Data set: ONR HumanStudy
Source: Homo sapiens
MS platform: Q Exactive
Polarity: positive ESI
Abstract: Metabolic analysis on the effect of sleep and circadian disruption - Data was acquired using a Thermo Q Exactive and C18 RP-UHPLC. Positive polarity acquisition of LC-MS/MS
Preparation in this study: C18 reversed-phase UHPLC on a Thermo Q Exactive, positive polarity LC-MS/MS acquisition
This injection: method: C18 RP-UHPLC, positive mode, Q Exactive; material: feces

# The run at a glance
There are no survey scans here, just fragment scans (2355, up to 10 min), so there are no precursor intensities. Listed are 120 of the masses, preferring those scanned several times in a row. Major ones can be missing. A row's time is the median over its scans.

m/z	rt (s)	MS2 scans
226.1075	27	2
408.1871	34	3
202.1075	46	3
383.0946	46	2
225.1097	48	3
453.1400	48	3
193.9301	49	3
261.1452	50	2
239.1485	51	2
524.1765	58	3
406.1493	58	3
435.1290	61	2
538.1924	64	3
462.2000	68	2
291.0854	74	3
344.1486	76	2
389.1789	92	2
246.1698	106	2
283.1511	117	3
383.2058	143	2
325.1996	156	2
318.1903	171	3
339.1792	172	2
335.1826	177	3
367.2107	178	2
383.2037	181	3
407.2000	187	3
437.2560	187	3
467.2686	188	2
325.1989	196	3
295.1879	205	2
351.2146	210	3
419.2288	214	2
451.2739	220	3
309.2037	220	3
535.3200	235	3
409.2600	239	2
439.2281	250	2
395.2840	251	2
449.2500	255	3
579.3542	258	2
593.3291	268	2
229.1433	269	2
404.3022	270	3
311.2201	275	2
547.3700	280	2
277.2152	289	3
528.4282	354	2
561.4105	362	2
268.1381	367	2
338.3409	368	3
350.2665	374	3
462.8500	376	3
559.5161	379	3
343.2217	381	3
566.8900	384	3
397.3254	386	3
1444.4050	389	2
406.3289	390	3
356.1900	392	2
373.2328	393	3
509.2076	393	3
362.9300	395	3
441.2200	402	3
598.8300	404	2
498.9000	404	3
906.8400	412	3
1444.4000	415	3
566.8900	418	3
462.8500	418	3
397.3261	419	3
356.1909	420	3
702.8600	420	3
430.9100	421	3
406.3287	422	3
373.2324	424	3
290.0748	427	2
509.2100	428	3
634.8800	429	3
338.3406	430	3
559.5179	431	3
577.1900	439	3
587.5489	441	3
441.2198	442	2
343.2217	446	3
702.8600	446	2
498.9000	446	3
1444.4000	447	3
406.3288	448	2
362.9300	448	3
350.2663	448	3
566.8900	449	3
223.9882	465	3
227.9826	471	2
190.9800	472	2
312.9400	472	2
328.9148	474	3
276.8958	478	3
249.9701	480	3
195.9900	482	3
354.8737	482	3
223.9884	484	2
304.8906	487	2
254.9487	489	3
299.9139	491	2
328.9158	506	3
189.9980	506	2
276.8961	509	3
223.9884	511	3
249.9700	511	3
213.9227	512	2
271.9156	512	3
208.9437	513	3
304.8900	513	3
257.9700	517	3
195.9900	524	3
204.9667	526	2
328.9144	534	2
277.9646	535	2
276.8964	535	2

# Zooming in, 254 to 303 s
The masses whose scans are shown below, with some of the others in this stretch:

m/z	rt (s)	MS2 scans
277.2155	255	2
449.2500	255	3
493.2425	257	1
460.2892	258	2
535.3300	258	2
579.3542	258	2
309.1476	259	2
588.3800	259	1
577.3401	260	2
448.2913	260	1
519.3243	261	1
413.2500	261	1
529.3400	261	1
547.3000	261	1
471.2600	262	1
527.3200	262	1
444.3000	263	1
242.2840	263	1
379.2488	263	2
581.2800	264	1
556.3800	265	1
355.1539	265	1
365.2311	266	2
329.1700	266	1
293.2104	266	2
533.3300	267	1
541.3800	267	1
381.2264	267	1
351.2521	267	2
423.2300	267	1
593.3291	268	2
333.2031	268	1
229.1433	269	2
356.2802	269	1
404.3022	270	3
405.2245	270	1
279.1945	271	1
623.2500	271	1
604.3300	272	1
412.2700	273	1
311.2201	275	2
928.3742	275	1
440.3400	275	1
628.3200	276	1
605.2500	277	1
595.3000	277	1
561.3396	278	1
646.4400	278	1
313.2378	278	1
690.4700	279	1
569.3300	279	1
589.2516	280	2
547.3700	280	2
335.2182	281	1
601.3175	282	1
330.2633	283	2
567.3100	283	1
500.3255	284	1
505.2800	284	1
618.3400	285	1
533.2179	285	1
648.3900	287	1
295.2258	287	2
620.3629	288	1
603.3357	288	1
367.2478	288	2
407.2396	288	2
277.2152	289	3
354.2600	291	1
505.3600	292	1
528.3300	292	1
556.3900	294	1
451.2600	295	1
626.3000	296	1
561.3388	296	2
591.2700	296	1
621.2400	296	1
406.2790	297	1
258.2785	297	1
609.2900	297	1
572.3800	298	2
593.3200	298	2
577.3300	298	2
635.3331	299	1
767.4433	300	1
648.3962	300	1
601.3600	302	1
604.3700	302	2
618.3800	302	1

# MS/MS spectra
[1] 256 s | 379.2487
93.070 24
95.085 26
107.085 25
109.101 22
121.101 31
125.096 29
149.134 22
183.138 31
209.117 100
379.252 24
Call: Ion C22H35O5+, likely [M+H]+ of C22H34O5; structure open. Confidence 0.83.
Assigned peaks: 379.252: C22H35O5+ precursor | 209.117: C12H17O3+ | 183.138: C11H19O2+ | 121.101: C9H13+ | 109.101: C8H13+ | 107.085: C8H11+ | 95.085: C7H11+ | 93.070: C7H9+

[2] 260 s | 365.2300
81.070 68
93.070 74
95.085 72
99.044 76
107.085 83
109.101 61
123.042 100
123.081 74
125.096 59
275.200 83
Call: Small ions: 109.101 C8H13+, 107.085 C8H11+, 95.085 C7H11+, 93.070 C7H9+, 81.070 C6H9+.

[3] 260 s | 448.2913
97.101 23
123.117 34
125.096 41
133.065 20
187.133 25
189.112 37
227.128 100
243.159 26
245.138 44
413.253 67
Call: Tentative composition C22H42NO8+.
Assigned peaks: 413.253: C22H37O7+ | 245.138: C12H21O5+ | 243.159: C13H23O4+ | 227.128: C12H19O4+ | 189.112: C9H17O4+ | 187.133: C10H19O3+ | 133.065: C9H9O+ | 123.117: C9H15+ | 97.101: C7H13+

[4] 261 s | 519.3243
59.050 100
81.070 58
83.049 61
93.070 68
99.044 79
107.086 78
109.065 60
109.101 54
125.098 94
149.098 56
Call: Small ions: 109.101 C8H13+, 107.086 C8H11+, 93.070 C7H9+, 81.070 C6H9+, 59.050 C3H7O+.

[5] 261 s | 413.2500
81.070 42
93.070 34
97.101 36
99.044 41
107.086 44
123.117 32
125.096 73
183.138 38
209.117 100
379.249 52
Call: Tentative composition C22H37O7+. Another ion of the same compound would help confirm this. Confidence 0.79.
Assigned peaks: 209.117: C12H17O3+ | 183.138: C11H19O2+ | 123.117: C9H15+ | 107.086: C8H11+ | 99.044: C5H7O2+ | 97.101: C7H13+ | 93.070: C7H9+ | 81.070: C6H9+

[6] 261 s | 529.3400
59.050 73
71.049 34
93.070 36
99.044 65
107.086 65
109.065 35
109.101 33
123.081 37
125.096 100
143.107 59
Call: Small ions: 109.101 C8H13+, 107.086 C8H11+, 93.070 C7H9+, 59.050 C3H7O+. Ranked ion formulas (unconfirmed): C28H49O9+, score 0.16.

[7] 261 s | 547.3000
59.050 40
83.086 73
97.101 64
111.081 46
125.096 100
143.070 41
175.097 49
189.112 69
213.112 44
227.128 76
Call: Small ions: 97.101 C7H13+, 83.086 C6H11+, 59.050 C3H7O+.

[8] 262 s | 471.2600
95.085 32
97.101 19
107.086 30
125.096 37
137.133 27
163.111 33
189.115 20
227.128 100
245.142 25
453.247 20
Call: Ion C24H39O9+, likely [M+H]+ of C24H38O9; structure open. Confidence 0.82.
Assigned peaks: 453.247: C24H37O8+ | 227.128: C12H19O4+ | 163.111: C11H15O+ | 137.133: C10H17+ | 107.086: C8H11+ | 97.101: C7H13+ | 95.085: C7H11+

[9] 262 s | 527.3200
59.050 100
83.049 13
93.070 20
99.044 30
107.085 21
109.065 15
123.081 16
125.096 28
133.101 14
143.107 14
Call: Ion C28H47O9+, likely [M+H]+ of C28H46O9; structure open. Confidence 0.81.
Assigned peaks: 143.107: C8H15O2+ | 133.101: C10H13+ | 109.065: C7H9O+ | 107.085: C8H11+ | 99.044: C5H7O2+ | 93.070: C7H9+ | 83.049: C5H7O+ | 59.050: C3H7O+

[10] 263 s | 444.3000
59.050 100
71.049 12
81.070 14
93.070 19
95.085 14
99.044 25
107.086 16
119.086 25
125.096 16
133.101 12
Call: Small ions: 133.101 C10H13+, 119.086 C9H11+, 107.086 C8H11+, 95.085 C7H11+, 93.070 C7H9+, 81.070 C6H9+, 59.050 C3H7O+.

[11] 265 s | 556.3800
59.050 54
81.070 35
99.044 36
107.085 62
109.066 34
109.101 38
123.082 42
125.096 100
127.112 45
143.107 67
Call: Small ions: 109.101 C8H13+, 107.085 C8H11+, 81.070 C6H9+, 59.050 C3H7O+.

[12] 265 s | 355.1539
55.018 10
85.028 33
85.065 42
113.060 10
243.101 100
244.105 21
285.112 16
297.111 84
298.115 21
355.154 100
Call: Ion C21H23O5+, likely [M+H]+ of C21H22O5; structure open. Confidence 0.89.
Assigned peaks: 355.154: C21H23O5+ precursor | 297.111: C18H17O4+ | 285.112: C17H17O4+ | 243.101: C15H15O3+ | 113.060: C6H9O2+ | 85.065: C5H9O+ | 85.028: C4H5O2+ | 55.018: C3H3O+
Possible structures for C21H22O5 [M+H]+ (probability): COc1cc(OC)c2cc1CCC(=O)CCCC(=O)c1ccc(O)c-2c1: 0.29 | COc1cc2cc(c1OC)Oc1ccc(cc1)CCC(=O)CC(=O)CC2: 0.04 | none of these: 0.67

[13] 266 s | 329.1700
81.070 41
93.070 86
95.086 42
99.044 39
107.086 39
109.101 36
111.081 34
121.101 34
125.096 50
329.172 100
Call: Small ions: 121.101 C9H13+, 109.101 C8H13+, 107.086 C8H11+, 95.086 C7H11+, 93.070 C7H9+, 81.070 C6H9+. Ranked ion formulas (unconfirmed): C15H25N2O6+, score 0.19.

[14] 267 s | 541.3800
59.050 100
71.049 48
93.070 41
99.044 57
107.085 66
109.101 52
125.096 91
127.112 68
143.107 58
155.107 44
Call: Small ions: 109.101 C8H13+, 107.085 C8H11+, 93.070 C7H9+, 59.050 C3H7O+.

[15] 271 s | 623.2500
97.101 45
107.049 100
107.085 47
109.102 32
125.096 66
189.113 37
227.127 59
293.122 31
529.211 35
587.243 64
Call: Small ions: 109.102 C8H13+, 107.085 C8H11+, 97.101 C7H13+.

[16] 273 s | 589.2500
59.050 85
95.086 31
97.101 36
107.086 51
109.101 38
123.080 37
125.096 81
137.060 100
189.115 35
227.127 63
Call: Small ions: 109.101 C8H13+, 107.086 C8H11+, 97.101 C7H13+, 95.086 C7H11+, 59.050 C3H7O+.

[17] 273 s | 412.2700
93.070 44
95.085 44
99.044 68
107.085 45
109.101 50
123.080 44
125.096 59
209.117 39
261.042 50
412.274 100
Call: Tentative composition C22H38NO6+. Another ion of the same compound would help confirm this. Confidence 0.71.
Assigned peaks: 209.117: C12H17O3+ | 109.101: C8H13+ | 107.085: C8H11+ | 99.044: C5H7O2+ | 95.085: C7H11+ | 93.070: C7H9+

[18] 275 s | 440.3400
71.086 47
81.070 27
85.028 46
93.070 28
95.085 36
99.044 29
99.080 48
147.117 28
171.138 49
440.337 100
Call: Small ions: 147.117 C11H15+, 95.085 C7H11+, 93.070 C7H9+, 85.028 C4H5O2+, 81.070 C6H9+, 71.086 C5H11+. Ranked ion formulas (unconfirmed): C25H46NO5+, score 0.11.

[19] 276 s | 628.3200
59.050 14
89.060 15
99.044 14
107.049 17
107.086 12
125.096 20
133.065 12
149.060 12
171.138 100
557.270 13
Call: Small ions: 107.086 C8H11+, 89.060 C4H9O2+, 59.050 C3H7O+. Ranked ion formulas (unconfirmed): C27H50NO15+, score 0.20.

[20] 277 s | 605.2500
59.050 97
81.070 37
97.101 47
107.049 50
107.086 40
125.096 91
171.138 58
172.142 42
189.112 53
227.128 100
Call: Small ions: 107.086 C8H11+, 97.101 C7H13+, 81.070 C6H9+, 59.050 C3H7O+.

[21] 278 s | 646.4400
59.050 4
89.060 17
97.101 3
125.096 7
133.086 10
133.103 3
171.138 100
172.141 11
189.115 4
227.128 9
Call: Small ions: 89.060 C4H9O2+. Often a marker: 89.060 (polyethylene glycol unit); isomers are possible. Ranked ion formulas (unconfirmed): C34H65NO8P+, score 0.08.

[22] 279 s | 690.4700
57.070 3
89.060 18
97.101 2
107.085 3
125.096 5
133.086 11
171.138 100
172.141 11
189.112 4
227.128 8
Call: [M+NH4]+ of C32H64O14, probably CCCCCCCC(=O)OCCOCCOCCOCCOCCOCCOCCOCCOCCOCCOCCOCCO. Confidence 0.74. Class: Fatty Acyls.
Assigned peaks: 227.128: C12H19O4+ | 171.138: C10H19O2+ | 133.086: C6H13O3+ | 89.060: C4H9O2+
Possible structures for C32H64O14 [M+NH4]+ (probability): CCCCCCCC(=O)OCCOCCOCCOCCOCCOCCOCCOCCOCCOCCOCCOCCO: 0.74 | none of these: 0.26

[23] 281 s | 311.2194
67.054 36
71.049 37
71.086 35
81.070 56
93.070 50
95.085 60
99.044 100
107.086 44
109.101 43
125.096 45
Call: The ion is C18H31O4+. Confidence 1.00.
Assigned peaks: 109.101: C8H13+ | 107.086: C8H11+ | 99.044: C5H7O2+ | 95.085: C7H11+ | 93.070: C7H9+ | 81.070: C6H9+ | 71.086: C5H11+ | 71.049: C4H7O+ | 67.054: C5H7+
Possible structures for C18H30O4 [M+H]+ (probability): Sterebin A, CC(=O)C=CC1C(C)(O)C(O)C(O)C2C(C)(C)CCCC21C: 0.10 | none of these: 0.90

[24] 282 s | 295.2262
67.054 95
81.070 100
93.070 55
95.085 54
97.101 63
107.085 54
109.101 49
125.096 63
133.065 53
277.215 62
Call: The ion is C18H31O3+. Confidence 1.00.
Assigned peaks: 277.215: C18H29O2+ | 133.065: C9H9O+ | 109.101: C8H13+ | 107.085: C8H11+ | 97.101: C7H13+ | 95.085: C7H11+ | 93.070: C7H9+ | 81.070: C6H9+ | 67.054: C5H7+

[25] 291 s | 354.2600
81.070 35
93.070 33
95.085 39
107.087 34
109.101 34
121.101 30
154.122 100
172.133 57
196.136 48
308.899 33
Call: Ion C20H36NO4+, likely [M+H]+ of C20H35NO4; structure open. Confidence 0.74.
Assigned peaks: 172.133: C9H18NO2+ | 154.122: C9H16NO+ | 121.101: C9H13+ | 109.101: C8H13+ | 107.087: C8H11+ | 95.085: C7H11+ | 93.070: C7H9+ | 81.070: C6H9+

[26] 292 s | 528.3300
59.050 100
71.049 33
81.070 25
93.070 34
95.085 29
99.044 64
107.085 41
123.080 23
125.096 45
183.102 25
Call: Tentative composition C29H47NNaO6+. Another ion of the same compound would help confirm this. Confidence 0.63.
Assigned peaks: 183.102: C10H15O3+ | 107.085: C8H11+ | 99.044: C5H7O2+ | 95.085: C7H11+ | 93.070: C7H9+ | 81.070: C6H9+ | 71.049: C4H7O+ | 59.050: C3H7O+

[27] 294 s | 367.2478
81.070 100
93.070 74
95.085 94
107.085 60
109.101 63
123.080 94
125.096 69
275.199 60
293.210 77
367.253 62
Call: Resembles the [M+H-H2O]+ spectrum of FA 18:2;O3 (m/z 311.2217); the precursor differs by +C3H4O. 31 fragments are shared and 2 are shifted. Ion formula C21H35O5+. Treat the relationship as a lead only.
Assigned peaks: 293.210: C18H29O3+ | 275.199: C18H27O2+ | 109.101: C8H13+ | 107.085: C8H11+ | 95.085: C7H11+ | 93.070: C7H9+ | 81.070: C6H9+

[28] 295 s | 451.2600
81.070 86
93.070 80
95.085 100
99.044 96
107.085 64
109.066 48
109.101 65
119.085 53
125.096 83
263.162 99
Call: Small ions: 119.085 C9H11+, 109.101 C8H13+, 109.066 C7H9O+, 107.085 C8H11+, 95.085 C7H11+, 93.070 C7H9+, 81.070 C6H9+.

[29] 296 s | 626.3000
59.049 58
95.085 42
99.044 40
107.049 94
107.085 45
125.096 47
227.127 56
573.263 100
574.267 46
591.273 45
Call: Small ions: 107.085 C8H11+, 95.085 C7H11+, 59.049 C3H7O+. Ranked ion formulas (unconfirmed): C27H48NO15+, score 0.38; C31H48NO10S+, score 0.11.

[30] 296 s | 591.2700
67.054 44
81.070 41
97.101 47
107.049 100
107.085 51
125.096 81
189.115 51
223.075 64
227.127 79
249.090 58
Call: Small ions: 107.085 C8H11+, 97.101 C7H13+, 81.070 C6H9+, 67.054 C5H7+.

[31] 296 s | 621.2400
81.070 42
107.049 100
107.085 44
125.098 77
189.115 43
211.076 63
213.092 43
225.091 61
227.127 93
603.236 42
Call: Small ions: 107.085 C8H11+, 81.070 C6H9+.

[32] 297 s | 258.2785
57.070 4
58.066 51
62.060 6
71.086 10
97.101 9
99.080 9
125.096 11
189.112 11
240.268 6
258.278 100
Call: Ion C16H36NO+, likely [M+H]+ of C16H35NO; structure open. Confidence 0.79.
Assigned peaks: 258.278: C16H36NO+ precursor | 240.268: C16H34N+ | 99.080: C6H11O+ | 97.101: C7H13+ | 71.086: C5H11+ | 62.060: C2H8NO+ | 58.066: C3H8N+ | 57.070: C4H9+

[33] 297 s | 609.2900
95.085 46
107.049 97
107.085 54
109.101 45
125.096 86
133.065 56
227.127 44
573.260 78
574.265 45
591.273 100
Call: Small ions: 109.101 C8H13+, 107.085 C8H11+, 95.085 C7H11+.

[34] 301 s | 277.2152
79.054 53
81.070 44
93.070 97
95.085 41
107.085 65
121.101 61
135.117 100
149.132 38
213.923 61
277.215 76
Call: The ion is C18H29O2+. Confidence 1.00. Class: Fatty Acyls.
Assigned peaks: 277.215: C18H29O2+ precursor | 149.132: C11H17+ | 135.117: C10H15+ | 121.101: C9H13+ | 107.085: C8H11+ | 95.085: C7H11+ | 93.070: C7H9+ | 81.070: C6H9+ | 79.054: C6H7+

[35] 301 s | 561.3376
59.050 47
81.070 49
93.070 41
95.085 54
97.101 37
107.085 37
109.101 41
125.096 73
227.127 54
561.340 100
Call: Tentative composition C30H50NaO8+. Another ion of the same compound would help confirm this. Confidence 0.82.
Assigned peaks: 561.340: C30H50NaO8+ precursor | 109.101: C8H13+ | 107.085: C8H11+ | 97.101: C7H13+ | 95.085: C7H11+ | 93.070: C7H9+ | 81.070: C6H9+ | 59.050: C3H7O+

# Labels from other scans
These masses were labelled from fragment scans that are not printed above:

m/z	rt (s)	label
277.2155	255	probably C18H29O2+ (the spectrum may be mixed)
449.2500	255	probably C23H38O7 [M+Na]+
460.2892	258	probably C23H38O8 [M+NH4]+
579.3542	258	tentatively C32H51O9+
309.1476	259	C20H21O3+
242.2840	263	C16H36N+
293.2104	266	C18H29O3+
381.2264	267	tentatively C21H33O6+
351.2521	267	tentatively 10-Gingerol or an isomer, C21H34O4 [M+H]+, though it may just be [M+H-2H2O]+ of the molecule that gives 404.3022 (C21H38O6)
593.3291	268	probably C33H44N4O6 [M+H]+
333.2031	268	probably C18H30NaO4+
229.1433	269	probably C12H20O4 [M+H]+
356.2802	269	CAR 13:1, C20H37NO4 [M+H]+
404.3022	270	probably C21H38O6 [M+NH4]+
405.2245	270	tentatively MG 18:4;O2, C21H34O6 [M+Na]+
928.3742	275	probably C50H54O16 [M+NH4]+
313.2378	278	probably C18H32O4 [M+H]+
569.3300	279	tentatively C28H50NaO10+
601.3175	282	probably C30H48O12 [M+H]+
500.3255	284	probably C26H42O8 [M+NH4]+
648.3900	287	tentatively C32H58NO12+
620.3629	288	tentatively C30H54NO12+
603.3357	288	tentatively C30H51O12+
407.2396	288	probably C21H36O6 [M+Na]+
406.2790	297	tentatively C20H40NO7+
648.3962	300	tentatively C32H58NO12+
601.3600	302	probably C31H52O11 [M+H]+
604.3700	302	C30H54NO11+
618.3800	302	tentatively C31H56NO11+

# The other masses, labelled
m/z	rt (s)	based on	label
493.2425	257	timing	probably [M+Na]+ of the molecule that gives 471.2600 (C24H38O9)
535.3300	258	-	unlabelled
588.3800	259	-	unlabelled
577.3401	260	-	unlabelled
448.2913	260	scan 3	tentatively C22H42NO8+
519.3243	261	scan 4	unlabelled
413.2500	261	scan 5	tentatively C22H37O7+
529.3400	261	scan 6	unlabelled
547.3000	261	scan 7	unlabelled
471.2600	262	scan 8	probably C24H38O9 [M+H]+
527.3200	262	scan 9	probably C28H46O9 [M+H]+
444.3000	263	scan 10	unlabelled
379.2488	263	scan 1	probably C22H34O5 [M+H]+
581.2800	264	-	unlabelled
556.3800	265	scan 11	unlabelled
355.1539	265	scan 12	probably C21H22O5 [M+H]+
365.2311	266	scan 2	unlabelled
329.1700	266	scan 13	unlabelled
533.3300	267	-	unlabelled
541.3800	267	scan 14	unlabelled
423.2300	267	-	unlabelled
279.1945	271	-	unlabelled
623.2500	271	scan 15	unlabelled
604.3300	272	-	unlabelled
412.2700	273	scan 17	tentatively C22H38NO6+
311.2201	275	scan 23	C18H31O4+
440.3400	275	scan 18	unlabelled
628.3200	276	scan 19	unlabelled
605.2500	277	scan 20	unlabelled
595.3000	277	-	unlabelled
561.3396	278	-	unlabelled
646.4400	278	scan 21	unlabelled
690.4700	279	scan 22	likely CCCCCCCC(=O)OCCOCCOCCOCCOCCOCCOCCOCCOCCOCCOCCOCCO, C32H64O14 [M+NH4]+, usually a lab contaminant
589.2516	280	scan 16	unlabelled
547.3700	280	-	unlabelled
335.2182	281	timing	probably [M+Na]+ of the molecule that gives 313.2378 (C18H32O4)
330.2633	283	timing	probably [M+NH4]+ of the molecule that gives 313.2378 (C18H32O4)
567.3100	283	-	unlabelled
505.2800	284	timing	probably [M+Na]+ of the molecule that gives 500.3255 (C26H42O8)
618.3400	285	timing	probably [M+NH4]+ of the molecule that gives 601.3175 (C30H48O12)
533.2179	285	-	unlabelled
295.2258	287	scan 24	C18H31O3+
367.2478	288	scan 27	C21H35O5+
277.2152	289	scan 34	C18H29O2+
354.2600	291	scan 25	probably C20H35NO4 [M+H]+
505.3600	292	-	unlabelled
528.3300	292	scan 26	tentatively C29H47NNaO6+
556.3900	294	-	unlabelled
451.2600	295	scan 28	unlabelled
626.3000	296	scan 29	unlabelled
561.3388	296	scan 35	tentatively C30H50NaO8+
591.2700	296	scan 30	unlabelled
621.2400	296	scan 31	unlabelled
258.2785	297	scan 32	probably C16H35NO [M+H]+
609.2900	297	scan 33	unlabelled
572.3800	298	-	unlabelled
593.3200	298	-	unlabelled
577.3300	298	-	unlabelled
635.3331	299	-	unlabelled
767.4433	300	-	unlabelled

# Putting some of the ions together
- At 262 s, 2 masses probably come from one molecule, C24H38O9: 471.2600 [M+H]+ and 493.2425 [M+Na]+.
- At 278 s, 3 masses probably come from one molecule, C18H32O4: 313.2378 [M+H]+, 335.2182 [M+Na]+ and 330.2633 [M+NH4]+.
- At 282 s, 2 masses probably come from one molecule, C30H48O12: 601.3175 [M+H]+ and 618.3400 [M+NH4]+.
- At 284 s, 2 masses probably come from one molecule, C26H42O8: 500.3255 [M+NH4]+ and 505.2800 [M+Na]+.